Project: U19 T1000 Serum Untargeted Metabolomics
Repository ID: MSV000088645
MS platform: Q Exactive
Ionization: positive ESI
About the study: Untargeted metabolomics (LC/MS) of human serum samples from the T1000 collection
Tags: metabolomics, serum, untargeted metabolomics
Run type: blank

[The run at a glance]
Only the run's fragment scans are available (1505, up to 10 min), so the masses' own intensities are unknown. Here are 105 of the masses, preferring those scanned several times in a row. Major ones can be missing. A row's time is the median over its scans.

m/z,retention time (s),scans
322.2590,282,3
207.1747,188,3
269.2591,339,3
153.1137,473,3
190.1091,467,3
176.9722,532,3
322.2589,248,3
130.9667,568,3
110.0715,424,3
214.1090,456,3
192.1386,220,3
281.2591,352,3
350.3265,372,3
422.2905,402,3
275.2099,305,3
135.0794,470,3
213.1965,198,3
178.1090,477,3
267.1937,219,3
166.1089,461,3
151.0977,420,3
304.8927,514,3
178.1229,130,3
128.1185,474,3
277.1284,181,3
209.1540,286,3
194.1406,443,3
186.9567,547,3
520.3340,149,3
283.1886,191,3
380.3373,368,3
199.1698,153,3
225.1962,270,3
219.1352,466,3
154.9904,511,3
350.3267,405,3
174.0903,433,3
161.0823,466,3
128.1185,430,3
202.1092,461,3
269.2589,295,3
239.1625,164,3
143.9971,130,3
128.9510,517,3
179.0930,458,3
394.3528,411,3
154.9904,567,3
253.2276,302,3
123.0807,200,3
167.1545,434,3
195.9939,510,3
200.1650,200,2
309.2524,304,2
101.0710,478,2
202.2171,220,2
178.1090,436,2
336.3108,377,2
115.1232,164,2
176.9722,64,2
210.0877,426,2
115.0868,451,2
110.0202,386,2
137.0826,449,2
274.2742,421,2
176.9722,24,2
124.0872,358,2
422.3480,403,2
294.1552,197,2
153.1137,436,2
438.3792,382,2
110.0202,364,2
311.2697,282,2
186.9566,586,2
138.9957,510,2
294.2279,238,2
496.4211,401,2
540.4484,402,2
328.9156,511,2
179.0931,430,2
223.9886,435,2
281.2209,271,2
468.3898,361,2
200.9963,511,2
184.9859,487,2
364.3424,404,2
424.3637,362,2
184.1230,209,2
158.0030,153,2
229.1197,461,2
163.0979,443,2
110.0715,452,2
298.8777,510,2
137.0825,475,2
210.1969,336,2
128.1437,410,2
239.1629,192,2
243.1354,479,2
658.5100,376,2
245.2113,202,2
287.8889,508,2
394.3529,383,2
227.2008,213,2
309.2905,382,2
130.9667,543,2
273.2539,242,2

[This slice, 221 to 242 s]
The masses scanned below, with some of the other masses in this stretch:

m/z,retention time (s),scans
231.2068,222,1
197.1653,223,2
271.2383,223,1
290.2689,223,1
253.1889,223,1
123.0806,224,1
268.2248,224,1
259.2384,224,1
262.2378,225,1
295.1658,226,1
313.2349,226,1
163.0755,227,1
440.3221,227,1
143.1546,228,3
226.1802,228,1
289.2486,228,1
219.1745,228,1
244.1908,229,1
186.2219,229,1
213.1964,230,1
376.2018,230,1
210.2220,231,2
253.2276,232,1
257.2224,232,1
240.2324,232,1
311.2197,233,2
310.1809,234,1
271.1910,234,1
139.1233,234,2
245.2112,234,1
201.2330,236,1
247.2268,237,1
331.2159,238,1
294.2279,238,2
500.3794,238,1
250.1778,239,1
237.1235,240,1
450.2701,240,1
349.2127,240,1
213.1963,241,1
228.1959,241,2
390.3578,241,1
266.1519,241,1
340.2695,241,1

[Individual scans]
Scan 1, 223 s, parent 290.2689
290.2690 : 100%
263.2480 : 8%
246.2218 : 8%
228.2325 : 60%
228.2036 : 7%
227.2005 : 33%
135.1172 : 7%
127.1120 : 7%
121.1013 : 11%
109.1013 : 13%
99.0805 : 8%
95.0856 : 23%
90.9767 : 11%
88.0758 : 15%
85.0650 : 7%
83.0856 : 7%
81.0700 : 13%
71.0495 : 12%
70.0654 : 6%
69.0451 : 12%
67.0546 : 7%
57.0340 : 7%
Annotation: Candidate ion formulas, none certain: C16H36NO3+ 0.65. Under C16H36NO3+: assigned product ions: 228.2325 C14H30NO+, 227.2005 C14H27O2+, 135.1172 C10H15+, 127.1120 C8H15O+, 121.1013 C9H13+, 109.1013 C8H13+, 99.0805 C6H11O+, 95.0856 C7H11+, 88.0758 C4H10NO+, 85.0650 C5H9O+, 83.0856 C6H11+, 81.0700 C6H9+, 71.0495 C4H7O+, 70.0654 C4H8N+, 67.0546 C5H7+, 57.0340 C3H5O+.

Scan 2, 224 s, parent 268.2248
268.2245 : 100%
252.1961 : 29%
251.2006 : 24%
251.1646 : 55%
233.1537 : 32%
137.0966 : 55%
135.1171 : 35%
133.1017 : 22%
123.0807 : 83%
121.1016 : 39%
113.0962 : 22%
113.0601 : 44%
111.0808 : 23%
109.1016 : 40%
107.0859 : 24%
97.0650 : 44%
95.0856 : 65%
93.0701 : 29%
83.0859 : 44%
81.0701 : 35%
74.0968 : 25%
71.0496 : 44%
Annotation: The ion is C14H31NNaO2+. This ion alone may not settle the call.

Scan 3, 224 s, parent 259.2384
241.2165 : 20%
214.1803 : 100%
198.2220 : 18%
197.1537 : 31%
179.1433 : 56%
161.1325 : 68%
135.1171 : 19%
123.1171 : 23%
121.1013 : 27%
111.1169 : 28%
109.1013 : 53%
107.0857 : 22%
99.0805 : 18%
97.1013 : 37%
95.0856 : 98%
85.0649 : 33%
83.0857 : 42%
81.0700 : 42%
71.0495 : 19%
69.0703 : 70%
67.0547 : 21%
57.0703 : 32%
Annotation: Ion formula probably C14H31N2O2+. This ion alone may not settle the call.
Fragment ions: m/z 214.1803 C12H24NO2+; m/z 198.2220 C13H28N+; m/z 135.1171 C10H15+; m/z 123.1171 C9H15+; m/z 121.1013 C9H13+; m/z 111.1169 C8H15+; m/z 109.1013 C8H13+; m/z 107.0857 C8H11+; m/z 99.0805 C6H11O+; m/z 97.1013 C7H13+; m/z 95.0856 C7H11+; m/z 85.0649 C5H9O+; m/z 83.0857 C6H11+; m/z 81.0700 C6H9+; m/z 71.0495 C4H7O+; m/z 69.0703 C5H9+; m/z 67.0547 C5H7+; m/z 57.0703 C4H9+

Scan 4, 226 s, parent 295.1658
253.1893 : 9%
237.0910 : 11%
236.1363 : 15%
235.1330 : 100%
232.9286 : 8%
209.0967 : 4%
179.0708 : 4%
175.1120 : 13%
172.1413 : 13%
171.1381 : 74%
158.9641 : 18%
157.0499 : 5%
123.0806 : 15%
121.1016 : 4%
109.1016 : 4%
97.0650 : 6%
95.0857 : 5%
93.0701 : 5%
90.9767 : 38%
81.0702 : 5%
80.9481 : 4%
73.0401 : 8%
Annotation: Fragments with one fitting formula: 171.1381 C10H19O2+, 157.0499 C7H9O4+, 123.0806 C8H11O+, 97.0650 C6H9O+, 95.0857 C7H11+, 73.0401 C2H5N2O+.

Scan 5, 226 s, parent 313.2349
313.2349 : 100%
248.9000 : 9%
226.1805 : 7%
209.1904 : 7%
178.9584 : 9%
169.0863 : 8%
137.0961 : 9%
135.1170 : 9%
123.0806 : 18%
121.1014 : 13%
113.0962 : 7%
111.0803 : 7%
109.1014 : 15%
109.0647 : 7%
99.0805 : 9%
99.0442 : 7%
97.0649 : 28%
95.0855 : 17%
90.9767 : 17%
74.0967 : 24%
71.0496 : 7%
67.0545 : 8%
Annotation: Fragments with one fitting formula: 113.0962 C7H13O+, 111.0803 C7H11O+, 109.1014 C8H13+, 109.0647 C7H9O+, 99.0805 C6H11O+, 99.0442 C5H7O2+, 97.0649 C6H9O+, 95.0855 C7H11+, 74.0967 C4H12N+, 71.0496 C4H7O+, 67.0545 C5H7+.

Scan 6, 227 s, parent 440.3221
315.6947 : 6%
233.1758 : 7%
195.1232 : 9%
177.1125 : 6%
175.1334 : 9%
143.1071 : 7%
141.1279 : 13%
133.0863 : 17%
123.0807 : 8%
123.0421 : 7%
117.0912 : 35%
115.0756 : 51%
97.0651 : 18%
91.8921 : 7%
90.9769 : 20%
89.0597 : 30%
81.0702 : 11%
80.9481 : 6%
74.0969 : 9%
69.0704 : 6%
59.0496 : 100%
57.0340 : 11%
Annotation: Likely formula C21H42O8 ([M+NH4]+, ion C21H46NO8+). Likely class: Organooxygen compounds. A better scan would help confirm this.
Fragment ions: m/z 233.1758 C12H25O4+; m/z 195.1232 C8H19O5+; m/z 177.1125 C8H17O4+; m/z 175.1334 C9H19O3+; m/z 143.1071 C8H15O2+; m/z 141.1279 C9H17O+; m/z 133.0863 C6H13O3+; m/z 123.0807 C8H11O+; m/z 117.0912 C6H13O2+; m/z 115.0756 C6H11O2+; m/z 97.0651 C6H9O+; m/z 89.0597 C4H9O2+; m/z 81.0702 C6H9+; m/z 69.0704 C5H9+; m/z 59.0496 C3H7O+; m/z 57.0340 C3H5O+
Candidates for C21H42O8 [M+NH4]+, with the chance of each: CC(O)COC(C)COC(C)COC(C)COC(C)COC(C)COCC1CO1 (in silico): 9%; CC(=O)COC(C)COC(C)COC(C)COC(C)COC(C)COC(C)CO (in silico): 3%; not listed: 88%

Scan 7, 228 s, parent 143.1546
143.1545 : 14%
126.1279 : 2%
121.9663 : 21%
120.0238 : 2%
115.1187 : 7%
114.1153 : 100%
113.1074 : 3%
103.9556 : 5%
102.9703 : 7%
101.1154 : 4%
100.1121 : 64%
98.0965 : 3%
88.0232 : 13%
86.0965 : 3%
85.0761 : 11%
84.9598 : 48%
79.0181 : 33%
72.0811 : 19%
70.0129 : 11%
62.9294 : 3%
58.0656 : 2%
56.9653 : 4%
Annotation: Likely formula C8H18N2 ([M+H]+, ion C8H19N2+).
Fragment ions: m/z 143.1545 precursor; m/z 100.1121 C6H14N+; m/z 85.0761 C4H9N2+; m/z 72.0811 C4H10N+

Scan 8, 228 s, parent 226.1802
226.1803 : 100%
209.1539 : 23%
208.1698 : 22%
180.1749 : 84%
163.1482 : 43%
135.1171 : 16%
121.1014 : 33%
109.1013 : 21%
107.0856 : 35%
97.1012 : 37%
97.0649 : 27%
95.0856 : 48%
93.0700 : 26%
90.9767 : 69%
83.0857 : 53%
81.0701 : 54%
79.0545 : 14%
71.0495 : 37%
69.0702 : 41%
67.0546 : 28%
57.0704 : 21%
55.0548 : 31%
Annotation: Ion formula probably C13H24NO2+.
Fragment ions: m/z 226.1803 precursor; m/z 209.1539 C13H21O2+; m/z 208.1698 C13H22NO+; m/z 180.1749 C12H22N+; m/z 163.1482 C12H19+; m/z 135.1171 C10H15+; m/z 121.1014 C9H13+; m/z 109.1013 C8H13+; m/z 107.0856 C8H11+; m/z 97.1012 C7H13+; m/z 97.0649 C6H9O+; m/z 95.0856 C7H11+; m/z 93.0700 C7H9+; m/z 83.0857 C6H11+; m/z 81.0701 C6H9+; m/z 79.0545 C6H7+; m/z 71.0495 C4H7O+; m/z 69.0702 C5H9+; m/z 67.0546 C5H7+; m/z 57.0704 C4H9+; m/z 55.0548 C4H7+

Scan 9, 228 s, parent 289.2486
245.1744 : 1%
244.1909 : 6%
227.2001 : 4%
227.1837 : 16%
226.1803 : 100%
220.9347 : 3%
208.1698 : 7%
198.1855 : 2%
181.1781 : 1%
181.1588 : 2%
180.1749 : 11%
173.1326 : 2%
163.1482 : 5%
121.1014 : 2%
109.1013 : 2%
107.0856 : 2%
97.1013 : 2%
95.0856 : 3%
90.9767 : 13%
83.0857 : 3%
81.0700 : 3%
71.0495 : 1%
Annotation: Ion formula probably C15H33N2O3+.
Fragment ions: m/z 244.1909 C13H26NO3+; m/z 226.1803 C13H24NO2+; m/z 208.1698 C13H22NO+; m/z 180.1749 C12H22N+; m/z 163.1482 C12H19+

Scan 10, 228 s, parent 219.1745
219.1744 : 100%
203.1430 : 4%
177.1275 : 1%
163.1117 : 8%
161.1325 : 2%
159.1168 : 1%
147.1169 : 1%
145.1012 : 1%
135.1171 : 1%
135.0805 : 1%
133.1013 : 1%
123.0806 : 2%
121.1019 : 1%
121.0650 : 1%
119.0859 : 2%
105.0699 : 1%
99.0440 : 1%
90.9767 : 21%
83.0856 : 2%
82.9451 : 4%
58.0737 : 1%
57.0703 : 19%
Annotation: Likely formula C15H22O ([M+H]+, ion C15H23O+).
Fragment ions: m/z 219.1744 precursor; m/z 203.1430 C14H19O+; m/z 177.1275 C12H17O+; m/z 163.1117 C11H15O+; m/z 161.1325 C12H17+; m/z 147.1169 C11H15+; m/z 135.1171 C10H15+; m/z 135.0805 C9H11O+; m/z 133.1013 C10H13+; m/z 123.0806 C8H11O+; m/z 119.0859 C9H11+; m/z 83.0856 C6H11+; m/z 57.0703 C4H9+
Candidates, with the chance of each: 3,5-Di-tert-butylbenzaldehyde, CC(C)(C)c1cc(C=O)cc(C(C)(C)C)c1 as [M+H]+: 20%; 3,5-Di-tert-butyl-4-hydroxybenzyl alcohol, CC(C)(C)c1cc(CO)cc(C(C)(C)C)c1O as [M+H-H2O]+: 5%; not listed: 75%

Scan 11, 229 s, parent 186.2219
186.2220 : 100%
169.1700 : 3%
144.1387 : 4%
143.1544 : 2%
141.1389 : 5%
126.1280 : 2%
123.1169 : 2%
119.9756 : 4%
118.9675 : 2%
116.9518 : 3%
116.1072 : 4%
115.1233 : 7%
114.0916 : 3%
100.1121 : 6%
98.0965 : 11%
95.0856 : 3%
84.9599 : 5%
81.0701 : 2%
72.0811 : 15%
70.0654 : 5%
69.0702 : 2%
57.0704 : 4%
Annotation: Ion formula probably C12H28N+.

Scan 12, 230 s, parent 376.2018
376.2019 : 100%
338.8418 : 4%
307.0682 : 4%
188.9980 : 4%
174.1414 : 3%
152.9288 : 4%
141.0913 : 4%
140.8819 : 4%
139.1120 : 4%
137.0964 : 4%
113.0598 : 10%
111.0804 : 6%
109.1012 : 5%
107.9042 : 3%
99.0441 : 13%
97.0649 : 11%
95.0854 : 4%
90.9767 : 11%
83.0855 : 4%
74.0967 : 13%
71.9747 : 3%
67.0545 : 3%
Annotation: Fragments with one fitting formula: 141.0913 C8H13O2+, 139.1120 C9H15O+, 137.0964 C9H13O+, 113.0598 C6H9O2+, 111.0804 C7H11O+, 109.1012 C8H13+, 99.0441 C5H7O2+, 97.0649 C6H9O+, 95.0854 C7H11+, 83.0855 C6H11+, 74.0967 C4H12N+, 67.0545 C5H7+.

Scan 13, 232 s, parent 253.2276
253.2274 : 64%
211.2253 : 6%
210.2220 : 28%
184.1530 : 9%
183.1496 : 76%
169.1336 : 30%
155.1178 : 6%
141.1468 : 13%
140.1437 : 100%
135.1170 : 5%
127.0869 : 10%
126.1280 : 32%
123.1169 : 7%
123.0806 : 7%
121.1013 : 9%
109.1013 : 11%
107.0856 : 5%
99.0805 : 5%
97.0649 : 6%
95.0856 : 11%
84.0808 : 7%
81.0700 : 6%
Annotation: Ion formula probably C15H29N2O+. This ion alone may not settle the call.
Fragment ions: m/z 253.2274 precursor; m/z 210.2220 C14H28N+; m/z 183.1496 C10H19N2O+; m/z 169.1336 C9H17N2O+; m/z 155.1178 C8H15N2O+; m/z 140.1437 C9H18N+; m/z 135.1170 C10H15+; m/z 127.0869 C6H11N2O+; m/z 126.1280 C8H16N+; m/z 123.1169 C9H15+; m/z 123.0806 C8H11O+; m/z 121.1013 C9H13+; m/z 109.1013 C8H13+; m/z 107.0856 C8H11+; m/z 99.0805 C6H11O+; m/z 97.0649 C6H9O+; m/z 95.0856 C7H11+; m/z 84.0808 C5H10N+; m/z 81.0700 C6H9+

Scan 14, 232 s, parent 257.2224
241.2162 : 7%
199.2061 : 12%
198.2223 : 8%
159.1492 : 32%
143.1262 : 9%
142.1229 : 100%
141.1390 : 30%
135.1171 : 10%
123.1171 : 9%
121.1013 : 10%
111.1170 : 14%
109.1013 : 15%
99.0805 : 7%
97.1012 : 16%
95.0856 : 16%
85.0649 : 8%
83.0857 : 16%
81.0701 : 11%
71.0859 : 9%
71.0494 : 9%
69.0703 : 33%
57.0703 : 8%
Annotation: Likely formula C14H28N2O2 ([M+H]+, ion C14H29N2O2+).
Fragment ions: m/z 199.2061 C13H27O+; m/z 198.2223 C13H28N+; m/z 159.1492 C8H19N2O+; m/z 142.1229 C8H16NO+; m/z 141.1390 C8H17N2+; m/z 135.1171 C10H15+; m/z 123.1171 C9H15+; m/z 121.1013 C9H13+; m/z 111.1170 C8H15+; m/z 109.1013 C8H13+; m/z 99.0805 C6H11O+; m/z 97.1012 C7H13+; m/z 95.0856 C7H11+; m/z 85.0649 C5H9O+; m/z 83.0857 C6H11+; m/z 81.0701 C6H9+; m/z 71.0859 C5H11+; m/z 71.0494 C4H7O+; m/z 69.0703 C5H9+; m/z 57.0703 C4H9+
Candidates for C14H28N2O2 [M+H]+, with the chance of each: N-[2-(hexanoylamino)ethyl]hexanamide, CCCCCC(=O)NCCNC(=O)CCCCC: 41%; not listed: 59%

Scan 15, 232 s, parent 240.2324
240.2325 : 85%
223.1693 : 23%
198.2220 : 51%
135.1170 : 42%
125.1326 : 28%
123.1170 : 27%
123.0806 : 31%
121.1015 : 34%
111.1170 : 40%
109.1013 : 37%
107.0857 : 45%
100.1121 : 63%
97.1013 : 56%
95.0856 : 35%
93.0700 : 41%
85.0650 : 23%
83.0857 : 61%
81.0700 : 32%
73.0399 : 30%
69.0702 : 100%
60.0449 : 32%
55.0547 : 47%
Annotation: Likely formula C15H29NO ([M+H]+, ion C15H30NO+).
Fragment ions: m/z 240.2325 precursor; m/z 198.2220 C13H28N+; m/z 125.1326 C9H17+; m/z 123.1170 C9H15+; m/z 123.0806 C8H11O+; m/z 121.1015 C9H13+; m/z 111.1170 C8H15+; m/z 109.1013 C8H13+; m/z 107.0857 C8H11+; m/z 100.1121 C6H14N+; m/z 97.1013 C7H13+; m/z 95.0856 C7H11+; m/z 93.0700 C7H9+; m/z 85.0650 C5H9O+; m/z 83.0857 C6H11+; m/z 81.0700 C6H9+; m/z 69.0702 C5H9+; m/z 60.0449 C2H6NO+; m/z 55.0547 C4H7+

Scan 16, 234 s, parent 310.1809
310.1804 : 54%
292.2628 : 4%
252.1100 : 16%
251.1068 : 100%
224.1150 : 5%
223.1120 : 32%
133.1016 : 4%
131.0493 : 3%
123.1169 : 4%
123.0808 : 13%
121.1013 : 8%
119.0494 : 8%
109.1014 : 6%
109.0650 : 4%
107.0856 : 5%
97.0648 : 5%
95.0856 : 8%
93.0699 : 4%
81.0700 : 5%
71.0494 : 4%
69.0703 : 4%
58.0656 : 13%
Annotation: Mass differences fit C3H9N to 251.1068. Candidate ion formulas, none certain: C20H24NO2+ 0.58. Under C20H24NO2+: fragment formulas: 251.1068 C17H15O2+, 223.1120 C16H15O+, 133.1016 C10H13+, 123.1169 C9H15+, 123.0808 C8H11O+, 121.1013 C9H13+, 119.0494 C8H7O+, 109.1014 C8H13+, 107.0856 C8H11+, 97.0648 C6H9O+, 95.0856 C7H11+, 93.0699 C7H9+, 81.0700 C6H9+, 71.0494 C4H7O+, 69.0703 C5H9+, 58.0656 C3H8N+.

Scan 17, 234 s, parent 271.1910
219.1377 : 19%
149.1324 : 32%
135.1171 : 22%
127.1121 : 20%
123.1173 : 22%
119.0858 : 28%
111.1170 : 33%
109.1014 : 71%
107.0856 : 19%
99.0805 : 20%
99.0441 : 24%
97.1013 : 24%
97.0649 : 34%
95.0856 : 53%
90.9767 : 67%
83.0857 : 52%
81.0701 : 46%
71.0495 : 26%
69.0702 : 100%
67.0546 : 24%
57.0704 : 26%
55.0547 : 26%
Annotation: Fragments with one fitting formula: 149.1324 C11H17+, 135.1171 C10H15+, 127.1121 C8H15O+, 123.1173 C9H15+, 111.1170 C8H15+, 109.1014 C8H13+, 107.0856 C8H11+, 99.0805 C6H11O+, 99.0441 C5H7O2+, 97.1013 C7H13+, 97.0649 C6H9O+, 95.0856 C7H11+, 83.0857 C6H11+, 81.0701 C6H9+, 71.0495 C4H7O+, 69.0702 C5H9+, 67.0546 C5H7+, 57.0704 C4H9+, 55.0547 C4H7+.

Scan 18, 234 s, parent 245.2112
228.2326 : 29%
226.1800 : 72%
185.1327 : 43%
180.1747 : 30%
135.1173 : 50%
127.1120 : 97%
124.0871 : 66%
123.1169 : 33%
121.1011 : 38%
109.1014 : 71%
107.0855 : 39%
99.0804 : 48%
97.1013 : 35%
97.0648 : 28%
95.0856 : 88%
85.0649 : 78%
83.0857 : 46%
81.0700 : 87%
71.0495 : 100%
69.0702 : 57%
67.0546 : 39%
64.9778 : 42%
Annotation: Likely formula C14H28O3 ([M+H]+, ion C14H29O3+).
Fragment ions: m/z 127.1120 C8H15O+; m/z 123.1169 C9H15+; m/z 121.1011 C9H13+; m/z 109.1014 C8H13+; m/z 107.0855 C8H11+; m/z 99.0804 C6H11O+; m/z 97.1013 C7H13+; m/z 97.0648 C6H9O+; m/z 95.0856 C7H11+; m/z 85.0649 C5H9O+; m/z 83.0857 C6H11+; m/z 81.0700 C6H9+; m/z 71.0495 C4H7O+; m/z 69.0702 C5H9+; m/z 67.0546 C5H7+

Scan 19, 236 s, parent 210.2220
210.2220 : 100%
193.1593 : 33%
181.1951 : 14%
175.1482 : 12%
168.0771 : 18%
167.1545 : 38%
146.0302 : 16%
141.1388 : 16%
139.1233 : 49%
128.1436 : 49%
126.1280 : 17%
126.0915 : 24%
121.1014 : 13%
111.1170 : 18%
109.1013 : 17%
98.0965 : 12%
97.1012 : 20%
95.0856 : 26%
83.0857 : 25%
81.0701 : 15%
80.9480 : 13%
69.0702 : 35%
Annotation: Ion formula probably C14H28N+. This ion alone may not settle the call.
Fragment ions: m/z 210.2220 precursor; m/z 181.1951 C13H25+; m/z 128.1436 C8H18N+; m/z 126.1280 C8H16N+; m/z 111.1170 C8H15+; m/z 109.1013 C8H13+; m/z 98.0965 C6H12N+; m/z 97.1012 C7H13+; m/z 95.0856 C7H11+; m/z 83.0857 C6H11+; m/z 81.0701 C6H9+; m/z 69.0702 C5H9+

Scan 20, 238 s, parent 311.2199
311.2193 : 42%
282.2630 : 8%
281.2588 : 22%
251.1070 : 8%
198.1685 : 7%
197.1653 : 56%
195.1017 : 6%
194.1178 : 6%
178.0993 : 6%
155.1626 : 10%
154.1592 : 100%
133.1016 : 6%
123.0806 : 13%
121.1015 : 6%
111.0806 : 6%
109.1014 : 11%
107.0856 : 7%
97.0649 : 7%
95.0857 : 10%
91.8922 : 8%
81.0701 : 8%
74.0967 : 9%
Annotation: Fragments with one fitting formula: 154.1592 C10H20N+, 123.0806 C8H11O+, 111.0806 C7H11O+, 109.1014 C8H13+, 107.0856 C8H11+, 97.0649 C6H9O+, 95.0857 C7H11+, 81.0701 C6H9+, 74.0967 C4H12N+.

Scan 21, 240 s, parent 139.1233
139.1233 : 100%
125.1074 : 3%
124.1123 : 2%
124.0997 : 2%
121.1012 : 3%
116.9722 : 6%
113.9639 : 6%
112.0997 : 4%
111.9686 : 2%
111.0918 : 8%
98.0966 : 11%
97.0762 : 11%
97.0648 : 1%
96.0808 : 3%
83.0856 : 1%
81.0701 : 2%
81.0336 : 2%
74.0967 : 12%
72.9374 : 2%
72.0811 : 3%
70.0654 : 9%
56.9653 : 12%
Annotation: Ion formula probably C8H15N2+. This spectrum alone may not be enough to confirm it.
Fragment ions: m/z 139.1233 precursor; m/z 125.1074 C7H13N2+; m/z 111.0918 C6H11N2+; m/z 98.0966 C6H12N+; m/z 97.0762 C5H9N2+; m/z 96.0808 C6H10N+; m/z 83.0856 C6H11+; m/z 81.0701 C6H9+; m/z 74.0967 C4H12N+; m/z 72.0811 C4H10N+; m/z 70.0654 C4H8N+

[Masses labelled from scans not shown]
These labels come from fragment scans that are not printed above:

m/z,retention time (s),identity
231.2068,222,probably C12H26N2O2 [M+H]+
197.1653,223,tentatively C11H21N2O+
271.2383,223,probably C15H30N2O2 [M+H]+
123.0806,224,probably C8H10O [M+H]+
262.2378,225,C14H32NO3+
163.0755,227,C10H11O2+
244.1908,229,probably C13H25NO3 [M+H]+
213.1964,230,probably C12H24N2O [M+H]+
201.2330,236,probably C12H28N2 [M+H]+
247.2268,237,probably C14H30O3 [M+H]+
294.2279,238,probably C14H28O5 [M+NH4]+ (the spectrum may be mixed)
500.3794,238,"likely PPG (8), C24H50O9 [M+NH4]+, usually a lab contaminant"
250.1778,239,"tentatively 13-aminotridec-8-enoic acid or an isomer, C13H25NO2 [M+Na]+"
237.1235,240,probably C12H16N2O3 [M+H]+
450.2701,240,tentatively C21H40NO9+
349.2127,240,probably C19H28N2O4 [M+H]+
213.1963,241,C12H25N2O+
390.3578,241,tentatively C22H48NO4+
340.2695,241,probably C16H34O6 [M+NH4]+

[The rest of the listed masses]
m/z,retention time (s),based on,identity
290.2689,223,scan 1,unknown
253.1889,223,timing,probably [M+Na]+ of the molecule that gives 231.2068 (C12H26N2O2)
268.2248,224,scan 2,probably C14H31NNaO2+
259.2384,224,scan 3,tentatively C14H31N2O2+
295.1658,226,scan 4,unknown
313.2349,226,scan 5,unknown
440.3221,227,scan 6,probably C21H42O8 [M+NH4]+
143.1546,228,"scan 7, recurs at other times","probably C8H18N2 [M+H]+ (perhaps background, or a peak's tail)"
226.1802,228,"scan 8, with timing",probably [M+H-H2O]+ of the molecule that gives 244.1908 (C13H25NO3)
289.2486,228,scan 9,tentatively C15H33N2O3+
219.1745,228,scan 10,probably C15H22O [M+H]+
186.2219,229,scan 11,tentatively C12H28N+
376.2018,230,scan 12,unknown
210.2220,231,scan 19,tentatively C14H28N+
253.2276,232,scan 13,tentatively C15H29N2O+
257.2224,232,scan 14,probably C14H28N2O2 [M+H]+
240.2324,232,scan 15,probably C15H29NO [M+H]+
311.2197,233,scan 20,unknown
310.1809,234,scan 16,unknown
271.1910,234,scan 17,unknown
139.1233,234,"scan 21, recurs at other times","tentatively C8H15N2+ (perhaps background, or a peak's tail)"
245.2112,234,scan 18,probably C14H28O3 [M+H]+
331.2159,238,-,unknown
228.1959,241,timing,probably [M+H]+ of the molecule that gives 250.1778 (tentatively 13-aminotridec-8-enoic acid or an isomer)
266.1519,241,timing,probably [M+K]+ of the molecule that gives 250.1778 (tentatively 13-aminotridec-8-enoic acid or an isomer)

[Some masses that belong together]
- At 222 s, 2 masses probably come from one molecule, C12H26N2O2: 231.2068 [M+H]+ and 253.1889 [M+Na]+.
- At 229 s, 2 masses probably come from one molecule, C13H25NO3: 244.1908 [M+H]+ and 226.1802 [M+H-H2O]+.
- At 239 s, 3 masses probably come from one molecule, tentatively 13-aminotridec-8-enoic acid or an isomer (C13H25NO2): 250.1778 [M+Na]+, 228.1959 [M+H]+ and 266.1519 [M+K]+.